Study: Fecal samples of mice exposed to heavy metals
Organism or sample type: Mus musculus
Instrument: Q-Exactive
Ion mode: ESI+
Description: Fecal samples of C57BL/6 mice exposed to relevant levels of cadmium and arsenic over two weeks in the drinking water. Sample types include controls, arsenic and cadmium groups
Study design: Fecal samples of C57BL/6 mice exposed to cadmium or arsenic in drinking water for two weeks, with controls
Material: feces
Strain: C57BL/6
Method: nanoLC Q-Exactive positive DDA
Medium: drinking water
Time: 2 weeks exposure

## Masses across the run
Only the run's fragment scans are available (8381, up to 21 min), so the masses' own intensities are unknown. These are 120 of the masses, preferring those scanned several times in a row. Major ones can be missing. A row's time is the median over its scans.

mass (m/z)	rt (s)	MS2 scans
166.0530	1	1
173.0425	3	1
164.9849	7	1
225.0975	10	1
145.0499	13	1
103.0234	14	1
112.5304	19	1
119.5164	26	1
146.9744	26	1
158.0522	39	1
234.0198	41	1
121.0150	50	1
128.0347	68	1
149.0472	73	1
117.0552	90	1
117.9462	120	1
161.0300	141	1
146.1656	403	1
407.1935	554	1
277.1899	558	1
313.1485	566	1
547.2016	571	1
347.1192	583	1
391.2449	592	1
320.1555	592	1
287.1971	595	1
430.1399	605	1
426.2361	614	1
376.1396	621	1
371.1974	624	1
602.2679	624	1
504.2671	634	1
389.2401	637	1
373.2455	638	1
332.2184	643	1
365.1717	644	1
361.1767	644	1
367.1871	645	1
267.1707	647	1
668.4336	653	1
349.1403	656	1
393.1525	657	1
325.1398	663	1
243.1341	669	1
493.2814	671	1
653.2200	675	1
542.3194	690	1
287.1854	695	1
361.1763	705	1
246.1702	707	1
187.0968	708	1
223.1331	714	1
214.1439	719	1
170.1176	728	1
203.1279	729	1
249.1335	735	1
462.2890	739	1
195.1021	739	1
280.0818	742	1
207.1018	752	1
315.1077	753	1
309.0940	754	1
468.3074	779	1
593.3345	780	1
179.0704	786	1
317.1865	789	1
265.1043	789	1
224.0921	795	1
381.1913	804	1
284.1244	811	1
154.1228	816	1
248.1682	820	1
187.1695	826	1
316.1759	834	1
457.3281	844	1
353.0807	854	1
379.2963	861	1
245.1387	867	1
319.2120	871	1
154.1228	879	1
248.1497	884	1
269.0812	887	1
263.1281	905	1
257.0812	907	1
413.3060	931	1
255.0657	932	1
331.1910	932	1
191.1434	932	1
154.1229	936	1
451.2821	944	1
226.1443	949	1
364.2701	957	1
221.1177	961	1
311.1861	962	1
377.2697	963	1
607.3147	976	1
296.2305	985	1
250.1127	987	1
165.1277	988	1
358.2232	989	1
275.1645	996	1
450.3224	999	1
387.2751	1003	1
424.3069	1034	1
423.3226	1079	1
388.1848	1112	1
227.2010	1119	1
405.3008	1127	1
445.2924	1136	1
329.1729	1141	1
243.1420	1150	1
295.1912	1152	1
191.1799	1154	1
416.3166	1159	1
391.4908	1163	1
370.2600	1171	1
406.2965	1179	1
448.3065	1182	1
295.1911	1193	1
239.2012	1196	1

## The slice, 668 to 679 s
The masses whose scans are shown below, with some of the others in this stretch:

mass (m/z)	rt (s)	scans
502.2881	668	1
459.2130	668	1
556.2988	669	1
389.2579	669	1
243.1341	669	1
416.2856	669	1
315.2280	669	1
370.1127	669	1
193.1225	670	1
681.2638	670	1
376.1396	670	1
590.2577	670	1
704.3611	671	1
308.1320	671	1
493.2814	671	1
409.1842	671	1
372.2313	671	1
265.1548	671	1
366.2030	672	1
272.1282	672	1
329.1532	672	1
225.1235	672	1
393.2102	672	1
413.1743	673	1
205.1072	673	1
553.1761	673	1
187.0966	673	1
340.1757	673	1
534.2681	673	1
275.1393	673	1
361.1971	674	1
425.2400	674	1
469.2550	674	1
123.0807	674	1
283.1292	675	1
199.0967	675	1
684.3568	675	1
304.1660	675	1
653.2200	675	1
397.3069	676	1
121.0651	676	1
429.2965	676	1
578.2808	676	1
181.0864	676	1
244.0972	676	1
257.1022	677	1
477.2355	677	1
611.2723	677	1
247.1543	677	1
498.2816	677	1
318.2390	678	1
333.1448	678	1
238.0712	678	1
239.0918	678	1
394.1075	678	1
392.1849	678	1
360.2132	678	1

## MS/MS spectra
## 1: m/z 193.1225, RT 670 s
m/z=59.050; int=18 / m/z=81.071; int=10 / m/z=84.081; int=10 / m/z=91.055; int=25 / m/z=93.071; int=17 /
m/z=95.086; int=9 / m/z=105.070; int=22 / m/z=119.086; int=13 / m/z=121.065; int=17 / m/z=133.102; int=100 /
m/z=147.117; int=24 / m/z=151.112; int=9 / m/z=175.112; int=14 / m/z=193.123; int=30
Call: Mass differences fit H2O to 175.112, CH2O2 to 147.117, C2H4O2 to 133.102. By mass alone: 151.112 C10H15O+, 147.117 C11H15+, 133.102 C10H13+, 121.065 C8H9O+, 119.086 C9H11+, 105.070 C8H9+, 95.086 C7H11+, 93.071 C7H9+, 91.055 C7H7+, 84.081 C5H10N+, 81.071 C6H9+. Commonly read as 91.055 (benzyl or tropylium), though other structures fit. No confident formula. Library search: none.

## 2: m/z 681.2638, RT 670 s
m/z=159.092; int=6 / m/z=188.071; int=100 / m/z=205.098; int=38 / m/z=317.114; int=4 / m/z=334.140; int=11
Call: By mass alone: 159.092 C10H11N2+. Ranked ion formulas (unconfirmed): C39H41N2O7S+ 0.18. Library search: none.

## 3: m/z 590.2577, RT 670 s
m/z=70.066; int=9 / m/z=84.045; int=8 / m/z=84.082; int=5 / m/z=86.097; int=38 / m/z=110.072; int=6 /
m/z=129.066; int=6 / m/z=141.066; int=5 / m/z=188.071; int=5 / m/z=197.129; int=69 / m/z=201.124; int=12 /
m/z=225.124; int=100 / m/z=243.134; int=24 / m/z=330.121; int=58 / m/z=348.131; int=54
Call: By mass alone: 141.066 C6H9N2O2+, 129.066 C5H9N2O2+, 110.072 C5H8N3+, 86.097 C5H12N+, 84.082 C5H10N+, 84.045 C4H6NO+, 70.066 C4H8N+. Commonly read as 86.097 (leucine or isoleucine immonium), though other structures fit. No confident formula. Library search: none.

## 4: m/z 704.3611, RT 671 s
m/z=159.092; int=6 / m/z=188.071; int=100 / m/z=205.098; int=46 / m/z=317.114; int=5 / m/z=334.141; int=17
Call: By mass alone: 159.092 C10H11N2+. Ranked ion formulas (unconfirmed): C32H54N3O14+ 0.27. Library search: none.

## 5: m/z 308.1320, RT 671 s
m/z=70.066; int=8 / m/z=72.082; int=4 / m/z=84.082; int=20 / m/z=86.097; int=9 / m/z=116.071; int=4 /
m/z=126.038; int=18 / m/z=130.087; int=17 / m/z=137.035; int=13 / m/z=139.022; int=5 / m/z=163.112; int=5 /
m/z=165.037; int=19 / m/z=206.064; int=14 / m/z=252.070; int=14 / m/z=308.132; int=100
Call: C16H22NO3S+ fits the precursor's mass; [M+H]+ of C16H21NO3S. Structure not assigned.
Peak assignments: 308.132: C16H22NO3S+ (precursor) | 252.070: C12H14NO3S+ | 206.064: C11H12NOS+ | 165.037: C9H9OS+ | 163.112: C11H15O+ | 139.022: C7H7OS+ | 130.087: C6H12NO2+ | 126.038: C6H8NS+ | 116.071: C5H10NO2+ | 86.097: C5H12N+ | 84.082: C5H10N+ | 72.082: C4H10N+ | 70.066: C4H8N+

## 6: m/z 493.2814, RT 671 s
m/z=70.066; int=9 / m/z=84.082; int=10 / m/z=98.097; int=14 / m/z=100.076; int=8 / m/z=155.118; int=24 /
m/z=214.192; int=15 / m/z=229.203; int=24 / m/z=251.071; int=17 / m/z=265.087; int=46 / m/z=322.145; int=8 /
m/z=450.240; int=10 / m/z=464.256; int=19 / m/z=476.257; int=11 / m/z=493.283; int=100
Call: Tentatively O=C1C2c3cc(ccc3OC2c2ccc(O)cc2)C2CC(O)=NCCCN1CCCCNCCCN2 or a related isomer (C28H36N4O4, [M+H]+).
Possible structures for C28H36N4O4 [M+H]+ (probability): O=C1C2c3cc(ccc3OC2c2ccc(O)cc2)C2CC(O)=NCCCN1CCCCNCCCN2 35% | O=C1CC2NCCCNCCCCN(CCCN1)C(=O)C=Cc1ccc(O)c(c1)Oc1ccc2cc1 12% | O=C1CC2NCCCNCCCCN(CCCN1)C(=O)C1c3c(cccc32)OC1c1ccc(O)cc1 11% | O=C1CC2NCCCCNCCCN(CCCN1)C(=O)C1c3cc2ccc3OC1c1ccc(O)cc1 6% | something else 36%
Peak assignments: 493.283: C28H37N4O4+ (precursor) | 476.257: C28H34N3O4+ | 464.256: C27H34N3O4+ | 450.240: C26H32N3O4+ | 322.145: C20H20NO3+ | 265.087: C17H13O3+ | 251.071: C16H11O3+ | 229.203: C11H25N4O+ | 214.192: C11H24N3O+ | 155.118: C8H15N2O+ | 100.076: C5H10NO+ | 98.097: C6H12N+ | 84.082: C5H10N+ | 70.066: C4H8N+

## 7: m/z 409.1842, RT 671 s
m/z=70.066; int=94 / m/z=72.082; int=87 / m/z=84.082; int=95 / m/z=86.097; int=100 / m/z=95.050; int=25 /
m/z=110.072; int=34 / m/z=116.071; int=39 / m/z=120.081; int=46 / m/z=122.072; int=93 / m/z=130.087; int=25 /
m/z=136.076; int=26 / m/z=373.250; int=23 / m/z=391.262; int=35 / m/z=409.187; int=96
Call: By mass alone: 136.076 C8H10NO+, 130.087 C6H12NO2+, 122.072 C6H8N3+, 120.081 C8H10N+, 116.071 C5H10NO2+, 110.072 C5H8N3+, 95.050 C6H7O+, 86.097 C5H12N+, 84.082 C5H10N+, 72.082 C4H10N+, 70.066 C4H8N+. Commonly read as 136.076 (tyrosine immonium), 120.081 (phenylalanine immonium), 110.072 (histidine immonium), though other structures fit. Ranked ion formulas (unconfirmed): C17H25N6O6+ 0.11. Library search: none.

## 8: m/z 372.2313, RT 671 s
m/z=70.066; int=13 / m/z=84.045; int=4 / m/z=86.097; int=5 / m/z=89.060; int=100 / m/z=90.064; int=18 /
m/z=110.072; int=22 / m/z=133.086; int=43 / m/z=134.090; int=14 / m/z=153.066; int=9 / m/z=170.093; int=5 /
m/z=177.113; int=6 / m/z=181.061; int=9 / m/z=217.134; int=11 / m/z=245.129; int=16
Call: By mass alone: 133.086 C6H13O3+, 110.072 C5H8N3+, 89.060 C4H9O2+, 86.097 C5H12N+, 70.066 C4H8N+. Commonly read as 133.086 (polyethylene glycol unit), 110.072 (histidine immonium), 89.060 (polyethylene glycol unit), though other structures fit. No confident formula. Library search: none.

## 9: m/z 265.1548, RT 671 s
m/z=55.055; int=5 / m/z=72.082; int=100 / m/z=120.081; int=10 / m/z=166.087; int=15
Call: Likely Valylphenylalanine, CC(C)C(N)C(=O)NC(Cc1ccccc1)C(=O)O or a close isomer (C14H20N2O3, [M+H]+).
Peak assignments: 166.087: C9H12NO2+ | 120.081: C8H10N+ | 72.082: C4H10N+ | 55.055: C4H7+

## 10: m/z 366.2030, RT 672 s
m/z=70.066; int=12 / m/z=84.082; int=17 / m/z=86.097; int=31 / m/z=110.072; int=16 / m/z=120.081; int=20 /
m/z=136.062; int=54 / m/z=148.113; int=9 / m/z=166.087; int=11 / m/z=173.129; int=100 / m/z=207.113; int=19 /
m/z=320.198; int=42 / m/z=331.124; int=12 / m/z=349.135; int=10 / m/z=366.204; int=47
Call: Tentatively Ser-Leu-Phe, CC(C)CC(NC(=O)C(N)CO)C(=O)NC(Cc1ccccc1)C(=O)O or a related isomer (C18H27N3O5, [M+H]+).
Peak assignments: 366.204: C18H28N3O5+ (precursor) | 320.198: C17H26N3O3+ | 207.113: C11H15N2O2+ | 173.129: C8H17N2O2+ | 166.087: C9H12NO2+ | 148.113: C10H14N+ | 120.081: C8H10N+ | 110.072: C5H8N3+ | 86.097: C5H12N+ | 84.082: C5H10N+ | 70.066: C4H8N+

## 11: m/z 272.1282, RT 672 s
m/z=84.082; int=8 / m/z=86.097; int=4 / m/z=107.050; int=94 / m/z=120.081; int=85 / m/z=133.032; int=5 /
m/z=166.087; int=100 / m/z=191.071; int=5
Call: [M+H]+ of C16H17NO3; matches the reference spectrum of c1(O)ccccc1CNC(Cc1ccccc1)C(=O)O.
Peak assignments: 166.087: C9H12NO2+ | 120.081: C8H10N+ phenylalanine immonium | 107.050: C7H7O+

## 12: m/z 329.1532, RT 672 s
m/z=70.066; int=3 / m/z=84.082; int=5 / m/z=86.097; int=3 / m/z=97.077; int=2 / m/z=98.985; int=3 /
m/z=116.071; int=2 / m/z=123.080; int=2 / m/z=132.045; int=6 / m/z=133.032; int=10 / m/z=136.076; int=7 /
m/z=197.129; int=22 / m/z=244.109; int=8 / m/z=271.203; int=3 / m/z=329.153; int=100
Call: By mass alone: 136.076 C8H10NO+, 116.071 C5H10NO2+, 97.077 C5H9N2+, 86.097 C5H12N+, 84.082 C5H10N+, 70.066 C4H8N+. Commonly read as 136.076 (tyrosine immonium), 84.082 (lysine or pipecolate immonium), though other structures fit. No confident formula. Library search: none.

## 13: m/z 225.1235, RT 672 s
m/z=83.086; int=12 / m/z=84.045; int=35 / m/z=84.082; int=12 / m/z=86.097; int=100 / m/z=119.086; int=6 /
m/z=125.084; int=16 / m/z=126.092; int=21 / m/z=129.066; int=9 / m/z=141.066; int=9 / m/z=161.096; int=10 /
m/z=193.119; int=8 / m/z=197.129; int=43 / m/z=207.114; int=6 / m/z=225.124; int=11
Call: Ion formula probably C11H17N2O3+.
Peak assignments: 225.124: C11H17N2O3+ (precursor) | 207.114: C11H15N2O2+ | 197.129: C10H17N2O2+ | 141.066: C6H9N2O2+ | 129.066: C5H9N2O2+ | 126.092: C7H12NO+ | 119.086: C9H11+ | 86.097: C5H12N+ | 84.082: C5H10N+ | 84.045: C4H6NO+ | 83.086: C6H11+

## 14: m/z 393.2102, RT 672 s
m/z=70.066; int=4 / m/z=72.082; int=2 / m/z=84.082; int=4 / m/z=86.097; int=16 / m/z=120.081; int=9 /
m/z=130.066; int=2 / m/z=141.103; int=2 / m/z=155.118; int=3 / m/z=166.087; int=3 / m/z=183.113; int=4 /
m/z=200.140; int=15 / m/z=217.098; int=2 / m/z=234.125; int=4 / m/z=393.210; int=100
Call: By mass alone: 130.066 C9H8N+, 120.081 C8H10N+, 86.097 C5H12N+, 84.082 C5H10N+, 72.082 C4H10N+, 70.066 C4H8N+. Commonly read as 120.081 (phenylalanine immonium), 86.097 (leucine or isoleucine immonium), 84.082 (lysine or pipecolate immonium), though other structures fit. No confident formula. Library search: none.

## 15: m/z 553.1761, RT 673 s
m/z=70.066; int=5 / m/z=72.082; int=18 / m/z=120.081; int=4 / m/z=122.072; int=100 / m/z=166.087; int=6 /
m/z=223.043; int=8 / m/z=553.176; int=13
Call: By mass alone: 122.072 C6H8N3+, 72.082 C4H10N+. No confident formula. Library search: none.

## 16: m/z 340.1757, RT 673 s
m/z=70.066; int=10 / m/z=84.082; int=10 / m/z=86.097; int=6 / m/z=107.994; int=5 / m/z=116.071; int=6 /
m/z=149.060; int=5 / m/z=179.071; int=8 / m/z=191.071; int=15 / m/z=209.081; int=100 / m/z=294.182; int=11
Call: The ion is C17H26NO6+.
Peak assignments: 209.081: C11H13O4+ | 191.071: C11H11O3+ | 179.071: C10H11O3+ | 149.060: C9H9O2+ | 116.071: C5H10NO2+ | 107.994: CH2NO5+ | 86.097: C5H12N+ | 84.082: C5H10N+ | 70.066: C4H8N+

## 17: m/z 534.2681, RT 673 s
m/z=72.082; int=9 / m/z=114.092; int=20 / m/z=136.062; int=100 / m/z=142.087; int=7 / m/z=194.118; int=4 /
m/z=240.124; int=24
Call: By mass alone: 114.092 C6H12NO+, 72.082 C4H10N+. No confident formula. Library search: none.

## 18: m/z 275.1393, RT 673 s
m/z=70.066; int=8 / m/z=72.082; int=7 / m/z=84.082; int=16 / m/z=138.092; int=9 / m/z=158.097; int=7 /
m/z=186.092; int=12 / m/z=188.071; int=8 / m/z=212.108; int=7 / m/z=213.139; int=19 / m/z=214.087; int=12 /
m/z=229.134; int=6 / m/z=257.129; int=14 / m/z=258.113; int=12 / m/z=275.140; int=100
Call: C15H19N2O3+; most likely C15H18N2O3 as [M+H]+. No structure assigned.
Peak assignments: 275.140: C15H19N2O3+ (precursor) | 258.113: C15H16NO3+ | 257.129: C15H17N2O2+ | 229.134: C14H17N2O+ | 214.087: C13H12NO2+ | 213.139: C14H17N2+ | 212.108: C14H14NO+ | 188.071: C11H10NO2+ | 186.092: C12H12NO+ | 158.097: C11H12N+ | 138.092: C8H12NO+ | 84.082: C5H10N+ | 72.082: C4H10N+ | 70.066: C4H8N+

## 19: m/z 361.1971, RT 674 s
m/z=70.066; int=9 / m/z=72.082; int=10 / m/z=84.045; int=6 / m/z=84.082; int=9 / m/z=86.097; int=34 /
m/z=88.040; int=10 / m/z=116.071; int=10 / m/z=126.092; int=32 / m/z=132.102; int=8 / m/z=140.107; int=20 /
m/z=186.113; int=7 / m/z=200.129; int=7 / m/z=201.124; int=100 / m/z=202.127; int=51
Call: Ion formula probably C16H29N2O7+. Another ion of the same compound would help confirm this.
Peak assignments: 201.124: C9H17N2O3+ | 200.129: C10H18NO3+ | 186.113: C9H16NO3+ | 140.107: C8H14NO+ | 132.102: C6H14NO2+ | 126.092: C7H12NO+ | 116.071: C5H10NO2+ | 88.040: C3H6NO2+ | 86.097: C5H12N+ | 84.082: C5H10N+ | 84.045: C4H6NO+ | 72.082: C4H10N+ | 70.066: C4H8N+

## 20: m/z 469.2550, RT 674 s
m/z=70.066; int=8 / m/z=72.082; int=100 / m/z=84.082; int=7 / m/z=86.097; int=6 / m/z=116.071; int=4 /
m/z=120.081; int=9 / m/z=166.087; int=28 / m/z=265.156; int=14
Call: By mass alone: 120.081 C8H10N+, 86.097 C5H12N+, 84.082 C5H10N+, 72.082 C4H10N+, 70.066 C4H8N+. Ranked ion formulas (unconfirmed): C23H37N2O8+ 0.47. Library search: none.

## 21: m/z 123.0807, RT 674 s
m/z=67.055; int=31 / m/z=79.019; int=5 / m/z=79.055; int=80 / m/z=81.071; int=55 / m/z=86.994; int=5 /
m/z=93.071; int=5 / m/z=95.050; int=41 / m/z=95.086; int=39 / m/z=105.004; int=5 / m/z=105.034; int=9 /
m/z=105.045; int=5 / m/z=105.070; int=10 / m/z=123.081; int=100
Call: The ion is C8H11O+.
Peak assignments: 123.081: C8H11O+ (precursor) | 105.070: C8H9+ | 95.086: C7H11+ | 95.050: C6H7O+ | 93.071: C7H9+ | 81.071: C6H9+ | 79.055: C6H7+ | 79.019: C5H3O+ | 67.055: C5H7+

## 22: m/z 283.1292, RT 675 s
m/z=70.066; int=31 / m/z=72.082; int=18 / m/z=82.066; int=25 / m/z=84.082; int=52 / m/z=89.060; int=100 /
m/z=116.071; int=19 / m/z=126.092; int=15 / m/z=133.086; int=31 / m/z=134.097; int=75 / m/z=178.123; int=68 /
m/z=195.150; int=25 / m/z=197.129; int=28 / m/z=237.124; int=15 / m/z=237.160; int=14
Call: The ion is C13H19N2O5+.
Peak assignments: 237.124: C12H17N2O3+ | 197.129: C10H17N2O2+ | 195.150: C11H19N2O+ | 178.123: C11H16NO+ | 134.097: C9H12N+ | 133.086: C6H13O3+ | 126.092: C7H12NO+ | 116.071: C5H10NO2+ | 89.060: C4H9O2+ | 84.082: C5H10N+ | 82.066: C5H8N+ | 72.082: C4H10N+ | 70.066: C4H8N+

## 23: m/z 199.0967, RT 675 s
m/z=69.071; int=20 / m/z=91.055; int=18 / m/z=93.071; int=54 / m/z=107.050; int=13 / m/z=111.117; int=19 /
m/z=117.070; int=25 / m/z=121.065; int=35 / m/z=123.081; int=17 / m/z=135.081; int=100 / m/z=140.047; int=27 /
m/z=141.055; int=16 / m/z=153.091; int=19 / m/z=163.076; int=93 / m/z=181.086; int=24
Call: C10H15O4+; most likely C10H14O4 as [M+H]+. No structure assigned.
Peak assignments: 163.076: C10H11O2+ | 153.091: C9H13O2+ | 141.055: C7H9O3+ | 140.047: C7H8O3+• | 135.081: C9H11O+ | 123.081: C8H11O+ | 121.065: C8H9O+ | 117.070: C9H9+ | 111.117: C8H15+ | 107.050: C7H7O+ | 93.071: C7H9+ | 91.055: C7H7+ | 69.071: C5H9+

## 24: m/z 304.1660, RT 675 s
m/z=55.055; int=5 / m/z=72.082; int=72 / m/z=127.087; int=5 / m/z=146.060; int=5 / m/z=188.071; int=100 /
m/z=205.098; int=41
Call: Putatively Val-trp (C16H21N3O3, [M+H]+): CC(C)C(N)C(=O)NC(Cc1c[nH]c2ccccc12)C(=O)O.
Peak assignments: 205.098: C11H13N2O2+ | 188.071: C11H10NO2+ | 146.060: C9H8NO+ | 127.087: C6H11N2O+ | 72.082: C4H10N+ valine immonium | 55.055: C4H7+

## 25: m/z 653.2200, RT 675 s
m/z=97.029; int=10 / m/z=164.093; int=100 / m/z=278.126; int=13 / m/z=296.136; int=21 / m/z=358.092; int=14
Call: Tentatively CN(C)c1ncnc2c1ncn2C1OC(COP(=O)(O)OCC2OC(n3cnc4c(N(C)C)ncnc43)C(O)C2O)C(O)C1O or a related isomer (C24H33N10O10P, [M+H]+).
Possible structures for C24H33N10O10P [M+H]+ (probability): CN(C)c1ncnc2c1ncn2C1OC(COP(=O)(O)OCC2OC(n3cnc4c(N(C)C)ncnc43)C(O)C2O)C(O)C1O 35% | CN(C)c1ncnc2c1ncn2C1OC(COP(=O)(O)OC2C(CO)OC(n3cnc4c(N(C)C)ncnc43)C2O)C(O)C1O (in silico) 5% | CN(C)c1ncnc2c1ncn2C1OC(COP(=O)(O)OC2C(O)C(CO)OC2n2cnc3c(N(C)C)ncnc32)C(O)C1O (in silico) 5% | something else 55%
Peak assignments: 97.029: C5H5O2+

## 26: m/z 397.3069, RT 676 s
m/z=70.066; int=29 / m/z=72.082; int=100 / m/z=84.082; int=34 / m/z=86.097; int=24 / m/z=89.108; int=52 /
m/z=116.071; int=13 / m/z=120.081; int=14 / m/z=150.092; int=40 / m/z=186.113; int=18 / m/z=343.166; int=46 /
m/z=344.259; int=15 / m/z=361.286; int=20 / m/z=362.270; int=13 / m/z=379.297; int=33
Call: C22H41N2O4+; most likely C22H40N2O4 as [M+H]+. No structure assigned.
Peak assignments: 379.297: C22H39N2O3+ | 362.270: C22H36NO3+ | 361.286: C22H37N2O2+ | 344.259: C22H34NO2+ | 186.113: C9H16NO3+ | 150.092: C9H12NO+ | 120.081: C8H10N+ | 116.071: C5H10NO2+ | 89.108: C4H13N2+ | 86.097: C5H12N+ | 84.082: C5H10N+ | 72.082: C4H10N+ | 70.066: C4H8N+

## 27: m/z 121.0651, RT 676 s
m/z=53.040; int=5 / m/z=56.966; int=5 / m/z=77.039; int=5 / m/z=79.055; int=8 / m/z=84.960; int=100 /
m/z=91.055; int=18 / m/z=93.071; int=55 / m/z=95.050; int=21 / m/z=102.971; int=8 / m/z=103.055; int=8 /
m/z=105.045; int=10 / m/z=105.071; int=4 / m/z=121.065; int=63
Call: The ion is C8H9O+.

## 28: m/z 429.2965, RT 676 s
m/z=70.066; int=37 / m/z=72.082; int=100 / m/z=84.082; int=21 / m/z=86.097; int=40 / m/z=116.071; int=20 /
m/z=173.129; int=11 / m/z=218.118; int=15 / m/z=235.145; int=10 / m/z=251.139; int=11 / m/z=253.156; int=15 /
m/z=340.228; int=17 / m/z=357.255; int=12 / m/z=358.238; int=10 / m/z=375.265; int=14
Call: C22H41N2O6+; most likely C22H40N2O6 as [M+H]+. No structure assigned.
Peak assignments: 375.265: C22H35N2O3+ | 357.255: C22H33N2O2+ | 340.228: C22H30NO2+ | 253.156: C13H21N2O3+ | 235.145: C13H19N2O2+ | 218.118: C13H16NO2+ | 173.129: C8H17N2O2+ | 116.071: C5H10NO2+ | 86.097: C5H12N+ | 84.082: C5H10N+ | 72.082: C4H10N+ | 70.066: C4H8N+

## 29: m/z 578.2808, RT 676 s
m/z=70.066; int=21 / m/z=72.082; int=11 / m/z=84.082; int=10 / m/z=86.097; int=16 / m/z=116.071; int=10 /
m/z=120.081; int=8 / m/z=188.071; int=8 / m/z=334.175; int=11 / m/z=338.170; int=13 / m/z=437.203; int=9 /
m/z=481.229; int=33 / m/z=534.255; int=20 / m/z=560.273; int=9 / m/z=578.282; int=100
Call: C25H41N5NaO9+; most likely C25H41N5O9 as [M+Na]+. No structure assigned.
Peak assignments: 578.282: C25H41N5NaO9+ (precursor) | 560.273: C25H39N5NaO8+ | 534.255: C23H37N5NaO8+ | 481.229: C20H34N4NaO8+ | 437.203: C18H30N4NaO7+ | 188.071: C11H10NO2+ | 120.081: C8H10N+ | 116.071: C5H10NO2+ | 86.097: C5H12N+ | 84.082: C5H10N+ | 72.082: C4H10N+ | 70.066: C4H8N+

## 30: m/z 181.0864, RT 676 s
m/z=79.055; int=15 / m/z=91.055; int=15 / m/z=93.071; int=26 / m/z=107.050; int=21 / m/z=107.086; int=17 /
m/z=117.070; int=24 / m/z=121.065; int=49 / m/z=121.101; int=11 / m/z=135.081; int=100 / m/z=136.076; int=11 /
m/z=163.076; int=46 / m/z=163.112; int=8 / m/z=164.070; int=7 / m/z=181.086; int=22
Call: Comes out with scan 23, and the two masses fit one molecule, C10H14O4, as [M+H]+ there and [M+H-H2O]+ here. That would make the ion C10H13O3+.
Peak assignments: 181.086: C10H13O3+ (precursor) | 163.076: C10H11O2+ | 135.081: C9H11O+ | 121.065: C8H9O+ | 117.070: C9H9+ | 107.086: C8H11+ | 107.050: C7H7O+ | 93.071: C7H9+ | 91.055: C7H7+ | 79.055: C6H7+

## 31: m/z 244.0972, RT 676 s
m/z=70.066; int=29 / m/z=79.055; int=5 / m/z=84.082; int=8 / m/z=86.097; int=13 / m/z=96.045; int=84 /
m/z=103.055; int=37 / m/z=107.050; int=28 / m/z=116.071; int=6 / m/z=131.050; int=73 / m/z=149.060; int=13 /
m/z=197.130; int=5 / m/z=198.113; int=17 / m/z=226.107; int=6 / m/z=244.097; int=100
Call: The ion is C14H14NO3+.
Peak assignments: 244.097: C14H14NO3+ (precursor) | 149.060: C9H9O2+ | 131.050: C9H7O+ | 107.050: C7H7O+ | 103.055: C8H7+ | 96.045: C5H6NO+ | 79.055: C6H7+ | 70.066: C4H8N+

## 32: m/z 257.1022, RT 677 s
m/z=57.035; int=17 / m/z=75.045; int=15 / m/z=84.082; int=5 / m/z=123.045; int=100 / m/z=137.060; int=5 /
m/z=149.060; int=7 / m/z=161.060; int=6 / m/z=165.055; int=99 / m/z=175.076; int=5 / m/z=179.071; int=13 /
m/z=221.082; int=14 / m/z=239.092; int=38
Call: C12H17O6+; most likely C12H16O6 as [M+H]+. No structure assigned.
Peak assignments: 239.092: C12H15O5+ | 221.082: C12H13O4+ | 179.071: C10H11O3+ | 175.076: C11H11O2+ | 165.055: C9H9O3+ | 161.060: C10H9O2+ | 149.060: C9H9O2+ | 137.060: C8H9O2+ | 123.045: C7H7O2+ | 75.045: C3H7O2+ | 57.035: C3H5O+

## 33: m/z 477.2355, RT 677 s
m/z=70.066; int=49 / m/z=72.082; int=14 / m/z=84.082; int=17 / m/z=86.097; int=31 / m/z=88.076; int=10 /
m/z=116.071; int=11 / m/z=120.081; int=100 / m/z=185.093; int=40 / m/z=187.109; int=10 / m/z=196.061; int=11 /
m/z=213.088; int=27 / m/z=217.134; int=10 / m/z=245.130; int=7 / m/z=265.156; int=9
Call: C23H33N4O7+; most likely C23H32N4O7 as [M+H]+. No structure assigned.
Possible structures for C23H32N4O7 [M+H]+ (probability): CC(C)C(NC(=O)C(Cc1ccccc1)NC(=O)C(CC(=O)O)NC(=O)C1CCCN1)C(=O)O (in silico) 4% | CC(C)C(NC(=O)C(CC(=O)O)NC(=O)C1CCCN1C(=O)C(N)Cc1ccccc1)C(=O)O (in silico) 3% | CC(C)C(NC(=O)C(Cc1ccccc1)NC(=O)C1CCCN1C(=O)C(N)CC(=O)O)C(=O)O (in silico) 3% | something else 90%
Peak assignments: 265.156: C14H21N2O3+ | 245.130: C14H17N2O2+ | 217.134: C13H17N2O+ | 213.088: C9H13N2O4+ | 196.061: C9H10NO4+ | 187.109: C8H15N2O3+ | 185.093: C8H13N2O3+ | 120.081: C8H10N+ | 116.071: C5H10NO2+ | 88.076: C4H10NO+ | 86.097: C5H12N+ | 84.082: C5H10N+ | 72.082: C4H10N+ | 70.066: C4H8N+

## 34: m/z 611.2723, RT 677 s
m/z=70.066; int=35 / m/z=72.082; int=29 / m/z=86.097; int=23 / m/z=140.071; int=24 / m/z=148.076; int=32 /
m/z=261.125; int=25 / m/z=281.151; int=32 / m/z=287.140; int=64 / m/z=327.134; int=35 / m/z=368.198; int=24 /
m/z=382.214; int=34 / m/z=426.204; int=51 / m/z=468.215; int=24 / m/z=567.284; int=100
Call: Mass differences fit CO2 to 567.284. By mass alone: 86.097 C5H12N+, 72.082 C4H10N+, 70.066 C4H8N+. Commonly read as 86.097 (leucine or isoleucine immonium), 70.066 (proline immonium), though other structures fit. Ranked ion formulas (unconfirmed): C31H39N4O9+ 0.22. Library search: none.

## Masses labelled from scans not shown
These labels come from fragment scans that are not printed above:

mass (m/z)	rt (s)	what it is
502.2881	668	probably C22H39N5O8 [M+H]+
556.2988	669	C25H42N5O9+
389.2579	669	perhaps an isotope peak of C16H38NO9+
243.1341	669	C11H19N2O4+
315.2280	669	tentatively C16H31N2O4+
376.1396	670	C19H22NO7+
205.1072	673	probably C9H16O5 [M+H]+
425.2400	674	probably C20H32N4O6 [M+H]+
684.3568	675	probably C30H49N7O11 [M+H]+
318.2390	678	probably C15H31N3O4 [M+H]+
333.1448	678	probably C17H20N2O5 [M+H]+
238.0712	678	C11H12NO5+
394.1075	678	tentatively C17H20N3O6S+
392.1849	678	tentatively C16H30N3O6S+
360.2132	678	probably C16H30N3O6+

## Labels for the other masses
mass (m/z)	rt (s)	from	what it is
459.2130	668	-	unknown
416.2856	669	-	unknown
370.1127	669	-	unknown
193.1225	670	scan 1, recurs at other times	unknown (perhaps background, or a peak's tail)
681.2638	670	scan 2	unknown
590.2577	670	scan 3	unknown
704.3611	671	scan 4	unknown
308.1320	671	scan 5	probably C16H21NO3S [M+H]+
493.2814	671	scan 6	tentatively O=C1C2c3cc(ccc3OC2c2ccc(O)cc2)C2CC(O)=NCCCN1CCCCNCCCN2 or an isomer, C28H36N4O4 [M+H]+
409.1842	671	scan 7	unknown
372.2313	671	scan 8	unknown
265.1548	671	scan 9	likely Valylphenylalanine or an isomer, C14H20N2O3 [M+H]+
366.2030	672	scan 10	tentatively Ser-Leu-Phe or an isomer, C18H27N3O5 [M+H]+
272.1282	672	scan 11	putatively O=C(O)C(Cc1ccccc1)NCc1ccccc1O, C16H17NO3 [M+H]+
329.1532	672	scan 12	unknown
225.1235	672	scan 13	tentatively C11H17N2O3+
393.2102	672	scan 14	unknown
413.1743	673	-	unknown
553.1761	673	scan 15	unknown
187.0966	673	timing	probably [M+H-H2O]+ of the molecule that gives 205.1072 (C9H16O5)
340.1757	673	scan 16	C17H26NO6+
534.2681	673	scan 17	unknown
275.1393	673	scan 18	probably C15H18N2O3 [M+H]+
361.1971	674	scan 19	tentatively C16H29N2O7+
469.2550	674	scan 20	unknown
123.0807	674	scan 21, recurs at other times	C8H11O+ (perhaps background, or a peak's tail)
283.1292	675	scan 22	C13H19N2O5+
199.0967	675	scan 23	probably C10H14O4 [M+H]+
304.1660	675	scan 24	putatively Val-trp, C16H21N3O3 [M+H]+
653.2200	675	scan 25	tentatively CN(C)c1ncnc2c1ncn2C1OC(COP(=O)(O)OCC2OC(n3cnc4c(N(C)C)ncnc43)C(O)C2O)C(O)C1O or an isomer, C24H33N10O10P [M+H]+
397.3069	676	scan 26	probably C22H40N2O4 [M+H]+
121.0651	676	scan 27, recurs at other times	probably C8H9O+ (perhaps background, or a peak's tail)
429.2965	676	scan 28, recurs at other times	probably C22H40N2O6 [M+H]+ (perhaps background, or a peak's tail)
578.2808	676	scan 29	probably C25H41N5O9 [M+Na]+
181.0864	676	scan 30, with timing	probably [M+H-H2O]+ of the molecule that gives 199.0967 (C10H14O4)
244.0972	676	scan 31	C14H14NO3+
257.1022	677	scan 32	probably C12H16O6 [M+H]+
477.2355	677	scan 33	probably C23H32N4O7 [M+H]+
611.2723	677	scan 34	unknown
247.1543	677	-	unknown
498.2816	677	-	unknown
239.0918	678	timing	probably [M+H-H2O]+ of the molecule that gives 257.1022 (C12H16O6)

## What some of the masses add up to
- At 673 s, 2 masses probably come from one molecule, C9H16O5: 205.1072 [M+H]+ and 187.0966 [M+H-H2O]+.
- At 675 s, 2 masses probably come from one molecule, C10H14O4: 199.0967 [M+H]+ and 181.0864 [M+H-H2O]+.
- At 677 s, 2 masses probably come from one molecule, C12H16O6: 257.1022 [M+H]+ and 239.0918 [M+H-H2O]+.